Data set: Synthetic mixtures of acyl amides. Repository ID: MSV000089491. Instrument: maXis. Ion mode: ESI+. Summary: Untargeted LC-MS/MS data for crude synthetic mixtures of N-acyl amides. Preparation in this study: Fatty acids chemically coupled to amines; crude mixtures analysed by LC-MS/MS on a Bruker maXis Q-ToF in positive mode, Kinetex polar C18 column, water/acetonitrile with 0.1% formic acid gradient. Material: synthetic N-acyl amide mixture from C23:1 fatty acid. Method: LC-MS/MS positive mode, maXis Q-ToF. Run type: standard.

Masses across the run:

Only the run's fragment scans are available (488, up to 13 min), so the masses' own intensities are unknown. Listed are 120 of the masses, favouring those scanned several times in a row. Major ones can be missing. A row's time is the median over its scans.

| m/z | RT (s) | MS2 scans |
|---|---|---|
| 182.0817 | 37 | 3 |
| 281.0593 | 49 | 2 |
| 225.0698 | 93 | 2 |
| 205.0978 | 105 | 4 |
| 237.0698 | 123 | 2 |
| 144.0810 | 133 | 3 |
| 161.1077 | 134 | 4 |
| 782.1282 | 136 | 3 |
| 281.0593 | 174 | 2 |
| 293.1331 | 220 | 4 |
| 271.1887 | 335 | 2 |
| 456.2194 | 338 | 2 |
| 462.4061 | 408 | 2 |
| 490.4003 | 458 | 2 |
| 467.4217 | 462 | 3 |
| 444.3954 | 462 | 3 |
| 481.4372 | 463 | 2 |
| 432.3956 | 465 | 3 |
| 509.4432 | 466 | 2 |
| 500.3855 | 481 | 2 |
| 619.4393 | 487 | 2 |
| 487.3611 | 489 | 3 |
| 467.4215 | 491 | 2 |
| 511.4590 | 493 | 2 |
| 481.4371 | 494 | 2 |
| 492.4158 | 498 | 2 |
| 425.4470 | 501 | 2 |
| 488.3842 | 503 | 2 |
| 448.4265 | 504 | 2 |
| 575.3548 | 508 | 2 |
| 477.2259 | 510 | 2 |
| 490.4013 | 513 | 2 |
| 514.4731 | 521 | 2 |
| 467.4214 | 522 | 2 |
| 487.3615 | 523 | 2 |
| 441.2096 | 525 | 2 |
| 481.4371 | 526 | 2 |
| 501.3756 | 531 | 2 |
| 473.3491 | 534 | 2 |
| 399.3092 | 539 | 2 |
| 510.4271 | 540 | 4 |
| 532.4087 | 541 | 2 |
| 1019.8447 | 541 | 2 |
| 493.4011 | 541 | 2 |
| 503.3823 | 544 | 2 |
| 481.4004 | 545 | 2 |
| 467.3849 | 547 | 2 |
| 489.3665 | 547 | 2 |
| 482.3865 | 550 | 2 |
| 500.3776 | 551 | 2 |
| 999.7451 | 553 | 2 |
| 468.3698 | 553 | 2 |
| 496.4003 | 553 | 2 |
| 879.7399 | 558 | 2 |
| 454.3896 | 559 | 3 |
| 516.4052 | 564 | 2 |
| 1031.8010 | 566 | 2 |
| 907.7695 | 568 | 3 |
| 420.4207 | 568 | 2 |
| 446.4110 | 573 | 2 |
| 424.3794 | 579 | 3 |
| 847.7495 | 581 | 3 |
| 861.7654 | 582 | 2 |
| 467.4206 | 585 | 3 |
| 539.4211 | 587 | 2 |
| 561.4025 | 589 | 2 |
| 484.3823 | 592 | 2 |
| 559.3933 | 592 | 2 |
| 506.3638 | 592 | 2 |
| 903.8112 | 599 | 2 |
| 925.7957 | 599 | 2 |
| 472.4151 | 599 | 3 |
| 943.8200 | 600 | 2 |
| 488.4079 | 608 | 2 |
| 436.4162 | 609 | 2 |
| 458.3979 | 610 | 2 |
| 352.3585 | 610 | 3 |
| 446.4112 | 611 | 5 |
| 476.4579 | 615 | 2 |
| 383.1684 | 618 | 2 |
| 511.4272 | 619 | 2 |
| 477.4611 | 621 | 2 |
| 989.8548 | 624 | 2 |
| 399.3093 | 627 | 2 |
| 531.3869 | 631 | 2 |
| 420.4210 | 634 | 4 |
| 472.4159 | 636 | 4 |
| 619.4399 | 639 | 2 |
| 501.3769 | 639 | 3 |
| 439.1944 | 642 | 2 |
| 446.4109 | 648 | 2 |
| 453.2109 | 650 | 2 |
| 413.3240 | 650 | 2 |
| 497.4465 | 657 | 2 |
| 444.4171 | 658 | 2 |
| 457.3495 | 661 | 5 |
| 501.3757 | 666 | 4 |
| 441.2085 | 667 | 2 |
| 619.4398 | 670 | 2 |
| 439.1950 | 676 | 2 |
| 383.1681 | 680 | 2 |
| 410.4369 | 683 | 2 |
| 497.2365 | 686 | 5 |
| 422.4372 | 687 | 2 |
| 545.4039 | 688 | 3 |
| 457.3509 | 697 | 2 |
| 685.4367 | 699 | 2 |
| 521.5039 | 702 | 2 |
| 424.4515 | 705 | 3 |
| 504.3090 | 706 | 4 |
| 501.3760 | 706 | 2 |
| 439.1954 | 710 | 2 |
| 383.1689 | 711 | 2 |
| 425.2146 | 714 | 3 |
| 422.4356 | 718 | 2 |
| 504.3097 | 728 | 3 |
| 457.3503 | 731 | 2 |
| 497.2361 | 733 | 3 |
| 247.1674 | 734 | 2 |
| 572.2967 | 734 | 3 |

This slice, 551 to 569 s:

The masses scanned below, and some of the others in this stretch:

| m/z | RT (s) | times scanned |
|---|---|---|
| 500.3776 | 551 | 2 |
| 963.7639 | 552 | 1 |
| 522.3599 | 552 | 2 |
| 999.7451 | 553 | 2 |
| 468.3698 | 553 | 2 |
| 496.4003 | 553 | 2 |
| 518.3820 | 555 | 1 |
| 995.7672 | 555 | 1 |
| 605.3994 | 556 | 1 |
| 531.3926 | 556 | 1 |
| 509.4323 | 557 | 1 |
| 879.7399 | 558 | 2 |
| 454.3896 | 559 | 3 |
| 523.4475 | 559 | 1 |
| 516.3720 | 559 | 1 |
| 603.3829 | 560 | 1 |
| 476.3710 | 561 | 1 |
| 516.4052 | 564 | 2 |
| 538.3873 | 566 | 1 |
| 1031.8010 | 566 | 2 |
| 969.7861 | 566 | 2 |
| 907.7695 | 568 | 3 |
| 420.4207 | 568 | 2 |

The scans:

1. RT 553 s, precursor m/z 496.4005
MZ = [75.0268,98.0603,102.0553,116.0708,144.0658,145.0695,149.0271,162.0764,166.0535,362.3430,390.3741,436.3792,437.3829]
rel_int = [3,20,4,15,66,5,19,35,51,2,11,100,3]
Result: Lipid FA 23:1 amide of aminoadipate (C29H53NO5, [M+H]+), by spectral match. The chain is known only by its carbons and double bonds. Belongs to N-acyl amide.
Peak formulas, by exact mass: m/z 436.3792 C27H50NO3+ (loss of C2H4O2) | m/z 390.3741 C26H48NO+ (loss of C3H6O4) | m/z 362.3430 C24H44NO+ (loss of C5H10O4) | m/z 162.0764 C6H12NO4+ | m/z 144.0658 C6H10NO3+ | m/z 116.0708 C5H10NO2+ | m/z 102.0553 C4H8NO2+ | m/z 98.0603 C5H8NO+

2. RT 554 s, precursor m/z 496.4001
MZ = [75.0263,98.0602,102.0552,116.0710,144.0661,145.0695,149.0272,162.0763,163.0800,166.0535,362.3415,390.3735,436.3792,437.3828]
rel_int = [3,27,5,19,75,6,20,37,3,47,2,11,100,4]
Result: Lipid FA 23:1 amide of aminoadipate (C29H53NO5, [M+H]+), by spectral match. Compound class: N-acyl amide.
Peak formulas, by exact mass: m/z 436.3792 C27H50NO3+ (loss of C2H4O2) | m/z 390.3735 C26H48NO+ (loss of C3H6O4) | m/z 362.3415 C24H44NO+ (loss of C5H10O4) | m/z 162.0763 C6H12NO4+ | m/z 144.0661 C6H10NO3+ | m/z 116.0710 C5H10NO2+ | m/z 102.0552 C4H8NO2+ | m/z 98.0602 C5H8NO+

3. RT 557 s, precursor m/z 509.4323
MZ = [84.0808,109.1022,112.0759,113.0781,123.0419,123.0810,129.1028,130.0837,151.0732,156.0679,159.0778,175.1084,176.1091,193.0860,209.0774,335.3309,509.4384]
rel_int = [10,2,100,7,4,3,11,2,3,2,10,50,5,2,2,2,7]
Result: Best ion formula, uncertain: C30H57N2O4+.
Peak formulas, by exact mass: m/z 175.1084 C7H15N2O3+ | m/z 129.1028 C6H13N2O+ | m/z 112.0759 C6H10NO+ | m/z 84.0808 C5H10N+

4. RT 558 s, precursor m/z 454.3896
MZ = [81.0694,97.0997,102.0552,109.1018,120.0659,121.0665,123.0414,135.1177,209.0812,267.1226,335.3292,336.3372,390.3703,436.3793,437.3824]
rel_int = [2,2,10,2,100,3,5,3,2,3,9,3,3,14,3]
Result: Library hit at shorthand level: FA 23:1 amide of threonine | C27H51NO4 | [M+H]+. The chain is known only by its carbons and double bonds. Class: N-acyl amide.
Peak formulas, by exact mass: m/z 436.3793 C27H50NO3+ (loss of H2O) | m/z 135.1177 C10H15+ | m/z 120.0659 C4H10NO3+ | m/z 109.1018 C8H13+ | m/z 102.0552 C4H8NO2+ | m/z 81.0694 C6H9+

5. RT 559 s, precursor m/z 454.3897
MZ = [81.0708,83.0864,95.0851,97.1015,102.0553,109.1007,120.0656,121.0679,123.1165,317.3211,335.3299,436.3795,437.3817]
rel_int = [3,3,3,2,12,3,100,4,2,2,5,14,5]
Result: C27H51NO4, seen as [M+H]+: FA 23:1 amide of threonine. Belongs to N-acyl amide.
Peak formulas, by exact mass: m/z 436.3795 C27H50NO3+ (loss of H2O) | m/z 317.3211 C23H41+ (loss of C4H11NO4) | m/z 123.1165 C9H15+ | m/z 120.0656 C4H10NO3+ | m/z 109.1007 C8H13+ | m/z 102.0553 C4H8NO2+ | m/z 97.1015 C7H13+ | m/z 95.0851 C7H11+ | m/z 83.0864 C6H11+ | m/z 81.0708 C6H9+

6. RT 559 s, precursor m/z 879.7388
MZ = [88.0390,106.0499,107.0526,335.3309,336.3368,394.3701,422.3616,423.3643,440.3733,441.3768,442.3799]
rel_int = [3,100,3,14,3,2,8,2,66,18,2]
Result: Best ion formula, uncertain: C52H99N2O8+. This ion alone may not settle the call.
Peak formulas, by exact mass: m/z 440.3733 C26H50NO4+ | m/z 335.3309 C23H43O+ | m/z 106.0499 C3H8NO3+

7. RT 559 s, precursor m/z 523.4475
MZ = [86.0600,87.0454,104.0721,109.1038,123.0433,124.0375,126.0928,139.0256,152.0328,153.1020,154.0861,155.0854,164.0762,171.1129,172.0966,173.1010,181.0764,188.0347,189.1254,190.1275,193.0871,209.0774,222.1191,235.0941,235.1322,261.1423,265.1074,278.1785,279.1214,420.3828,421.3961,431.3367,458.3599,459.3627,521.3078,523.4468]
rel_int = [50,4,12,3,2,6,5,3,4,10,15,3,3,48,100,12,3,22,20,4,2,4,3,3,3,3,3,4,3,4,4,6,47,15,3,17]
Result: The ion is C31H59N2O4+.
Peak formulas, by exact mass: m/z 523.4468 precursor | m/z 172.0966 C8H14NO3+ | m/z 171.1129 C8H15N2O2+ | m/z 154.0861 C8H12NO2+ | m/z 153.1020 C8H13N2O+ | m/z 86.0600 C4H8NO+

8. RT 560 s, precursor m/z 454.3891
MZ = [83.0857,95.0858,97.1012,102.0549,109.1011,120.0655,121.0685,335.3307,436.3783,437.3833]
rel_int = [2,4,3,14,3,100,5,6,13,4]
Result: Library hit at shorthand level: FA 23:1 amide of threonine | C27H51NO4 | [M+H]+. The chain is known only by its carbons and double bonds. (N-acyl amide).
Peak formulas, by exact mass: m/z 436.3783 C27H50NO3+ (loss of H2O) | m/z 335.3307 C23H43O+ (loss of C4H9NO3) | m/z 120.0655 C4H10NO3+ | m/z 109.1011 C8H13+ | m/z 102.0549 C4H8NO2+ | m/z 97.1012 C7H13+ | m/z 95.0858 C7H11+ | m/z 83.0857 C6H11+

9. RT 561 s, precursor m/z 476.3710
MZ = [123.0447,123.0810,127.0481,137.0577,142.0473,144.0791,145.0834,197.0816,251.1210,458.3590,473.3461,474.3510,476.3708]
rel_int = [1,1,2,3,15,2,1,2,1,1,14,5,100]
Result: Appears at about the same time as scan 4, and the two masses fit one molecule, C27H51NO4, as [M+H]+ there and [M+Na]+ here. Likely the lipid FA 23:1 amide of threonine (C27H51NO4, [M+Na]+). This ion alone may not settle the call.
Peak formulas, by exact mass: m/z 476.3708 precursor | m/z 197.0816 C10H13O4+ | m/z 144.0791 C8H11NNa+ | m/z 142.0473 C4H9NNaO3+ | m/z 137.0577 C6H10NaO2+ | m/z 123.0810 C8H11O+ | m/z 123.0447 C7H7O2+

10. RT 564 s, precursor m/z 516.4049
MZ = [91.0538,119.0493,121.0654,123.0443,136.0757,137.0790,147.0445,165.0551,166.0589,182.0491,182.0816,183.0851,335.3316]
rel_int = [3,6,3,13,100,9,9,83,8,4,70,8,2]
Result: The ion is C32H54NO4+. Class: Carboxylic acids and derivatives.
Peak formulas, by exact mass: m/z 182.0816 C9H12NO3+ | m/z 165.0551 C9H9O3+ | m/z 147.0445 C9H7O2+ | m/z 136.0757 C8H10NO+ | m/z 123.0443 C7H7O2+ | m/z 119.0493 C8H7O+

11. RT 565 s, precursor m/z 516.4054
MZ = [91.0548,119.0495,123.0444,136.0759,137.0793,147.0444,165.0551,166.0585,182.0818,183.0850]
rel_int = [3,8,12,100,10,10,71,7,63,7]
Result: The ion is C32H54NO4+. Class: Carboxylic acids and derivatives.
Peak formulas, by exact mass: m/z 182.0818 C9H12NO3+ | m/z 165.0551 C9H9O3+ | m/z 147.0444 C9H7O2+ | m/z 136.0759 C8H10NO+ | m/z 123.0444 C7H7O2+ | m/z 119.0495 C8H7O+

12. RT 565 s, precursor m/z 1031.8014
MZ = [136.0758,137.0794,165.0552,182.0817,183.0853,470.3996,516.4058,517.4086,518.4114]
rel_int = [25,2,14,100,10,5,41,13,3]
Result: Best ion formula, uncertain: C64H107N2O8+. This ion alone may not settle the call.
Peak formulas, by exact mass: m/z 516.4058 C32H54NO4+ | m/z 470.3996 C31H52NO2+ | m/z 182.0817 C9H12NO3+ | m/z 165.0552 C9H9O3+ | m/z 136.0758 C8H10NO+

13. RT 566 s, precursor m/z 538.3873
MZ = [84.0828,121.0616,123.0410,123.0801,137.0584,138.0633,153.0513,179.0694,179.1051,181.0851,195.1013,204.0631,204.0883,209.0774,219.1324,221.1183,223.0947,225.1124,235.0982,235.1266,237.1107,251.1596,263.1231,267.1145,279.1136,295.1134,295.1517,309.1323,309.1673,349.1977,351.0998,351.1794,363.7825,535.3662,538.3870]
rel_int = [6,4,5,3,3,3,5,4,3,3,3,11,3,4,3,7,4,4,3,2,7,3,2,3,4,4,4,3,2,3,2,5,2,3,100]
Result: The ion is C32H53NNaO4+. This ion alone may not settle the call.

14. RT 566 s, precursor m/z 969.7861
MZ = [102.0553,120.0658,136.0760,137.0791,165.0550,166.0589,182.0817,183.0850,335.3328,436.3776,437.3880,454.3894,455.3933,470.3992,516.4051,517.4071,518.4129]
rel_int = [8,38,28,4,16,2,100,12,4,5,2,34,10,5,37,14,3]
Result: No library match. Formula: undetermined. Fragments with one fitting formula: 136.0760 C8H10NO+, 120.0658 C4H10NO3+, 102.0553 C4H8NO2+. Possible markers: 136.0760 (tyrosine immonium).

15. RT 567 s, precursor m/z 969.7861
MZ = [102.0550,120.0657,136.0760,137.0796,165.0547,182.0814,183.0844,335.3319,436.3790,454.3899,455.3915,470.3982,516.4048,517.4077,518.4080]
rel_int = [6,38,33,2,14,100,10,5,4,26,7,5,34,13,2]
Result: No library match. Formula: undetermined. Fragments with one fitting formula: 136.0760 C8H10NO+, 120.0657 C4H10NO3+, 102.0550 C4H8NO2+. Possible markers: 136.0760 (tyrosine immonium).

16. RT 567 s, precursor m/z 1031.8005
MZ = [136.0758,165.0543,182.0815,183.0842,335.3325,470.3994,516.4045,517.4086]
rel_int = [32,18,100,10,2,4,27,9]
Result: Best ion formula, uncertain: C64H107N2O8+. This ion alone may not settle the call.
Peak formulas, by exact mass: m/z 516.4045 C32H54NO4+ | m/z 182.0815 C9H12NO3+ | m/z 165.0543 C9H9O3+ | m/z 136.0758 C8H10NO+

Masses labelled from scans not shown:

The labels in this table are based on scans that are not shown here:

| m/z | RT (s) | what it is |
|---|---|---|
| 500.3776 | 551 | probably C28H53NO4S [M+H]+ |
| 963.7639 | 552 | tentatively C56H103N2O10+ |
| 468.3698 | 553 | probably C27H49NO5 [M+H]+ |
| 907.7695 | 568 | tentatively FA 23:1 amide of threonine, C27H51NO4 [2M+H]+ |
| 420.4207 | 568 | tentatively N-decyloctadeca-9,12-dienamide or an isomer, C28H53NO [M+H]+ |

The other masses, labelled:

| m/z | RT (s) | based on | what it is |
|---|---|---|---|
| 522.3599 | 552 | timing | probably [M+Na]+ of the molecule that gives 500.3776 (C28H53NO4S) |
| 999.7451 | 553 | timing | probably [2M+H]+ of the molecule that gives 500.3776 (C28H53NO4S) |
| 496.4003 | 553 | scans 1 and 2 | putatively FA 23:1 amide of aminoadipate, C29H53NO5 [M+H]+ |
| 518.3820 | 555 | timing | probably [M+Na]+ of the molecule that gives 496.4003 (putatively FA 23:1 amide of aminoadipate) |
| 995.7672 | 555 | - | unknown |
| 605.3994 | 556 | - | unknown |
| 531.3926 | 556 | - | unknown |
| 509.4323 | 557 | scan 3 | tentatively C30H57N2O4+ |
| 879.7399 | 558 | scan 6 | tentatively C52H99N2O8+ |
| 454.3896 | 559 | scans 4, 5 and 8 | putatively FA 23:1 amide of threonine, C27H51NO4 [M+H]+ |
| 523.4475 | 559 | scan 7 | C31H59N2O4+ |
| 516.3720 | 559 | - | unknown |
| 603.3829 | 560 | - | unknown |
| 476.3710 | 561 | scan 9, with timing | probably [M+Na]+ of the molecule that gives 454.3896 (putatively FA 23:1 amide of threonine) |
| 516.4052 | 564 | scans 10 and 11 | C32H54NO4+ |
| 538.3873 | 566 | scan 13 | probably C32H53NNaO4+ |
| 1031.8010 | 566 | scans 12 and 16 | tentatively C64H107N2O8+ |
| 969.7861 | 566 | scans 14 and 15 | unknown |

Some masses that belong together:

- At 551 s, 3 masses probably come from one molecule, C28H53NO4S: 500.3776 [M+H]+, 522.3599 [M+Na]+ and 999.7451 [2M+H]+.
- At 553 s, 2 masses probably come from one molecule, putatively FA 23:1 amide of aminoadipate (C29H53NO5): 496.4003 [M+H]+ and 518.3820 [M+Na]+.
- At 559 s, 2 masses probably come from one molecule, putatively FA 23:1 amide of threonine (C27H51NO4): 454.3896 [M+H]+ and 476.3710 [M+Na]+.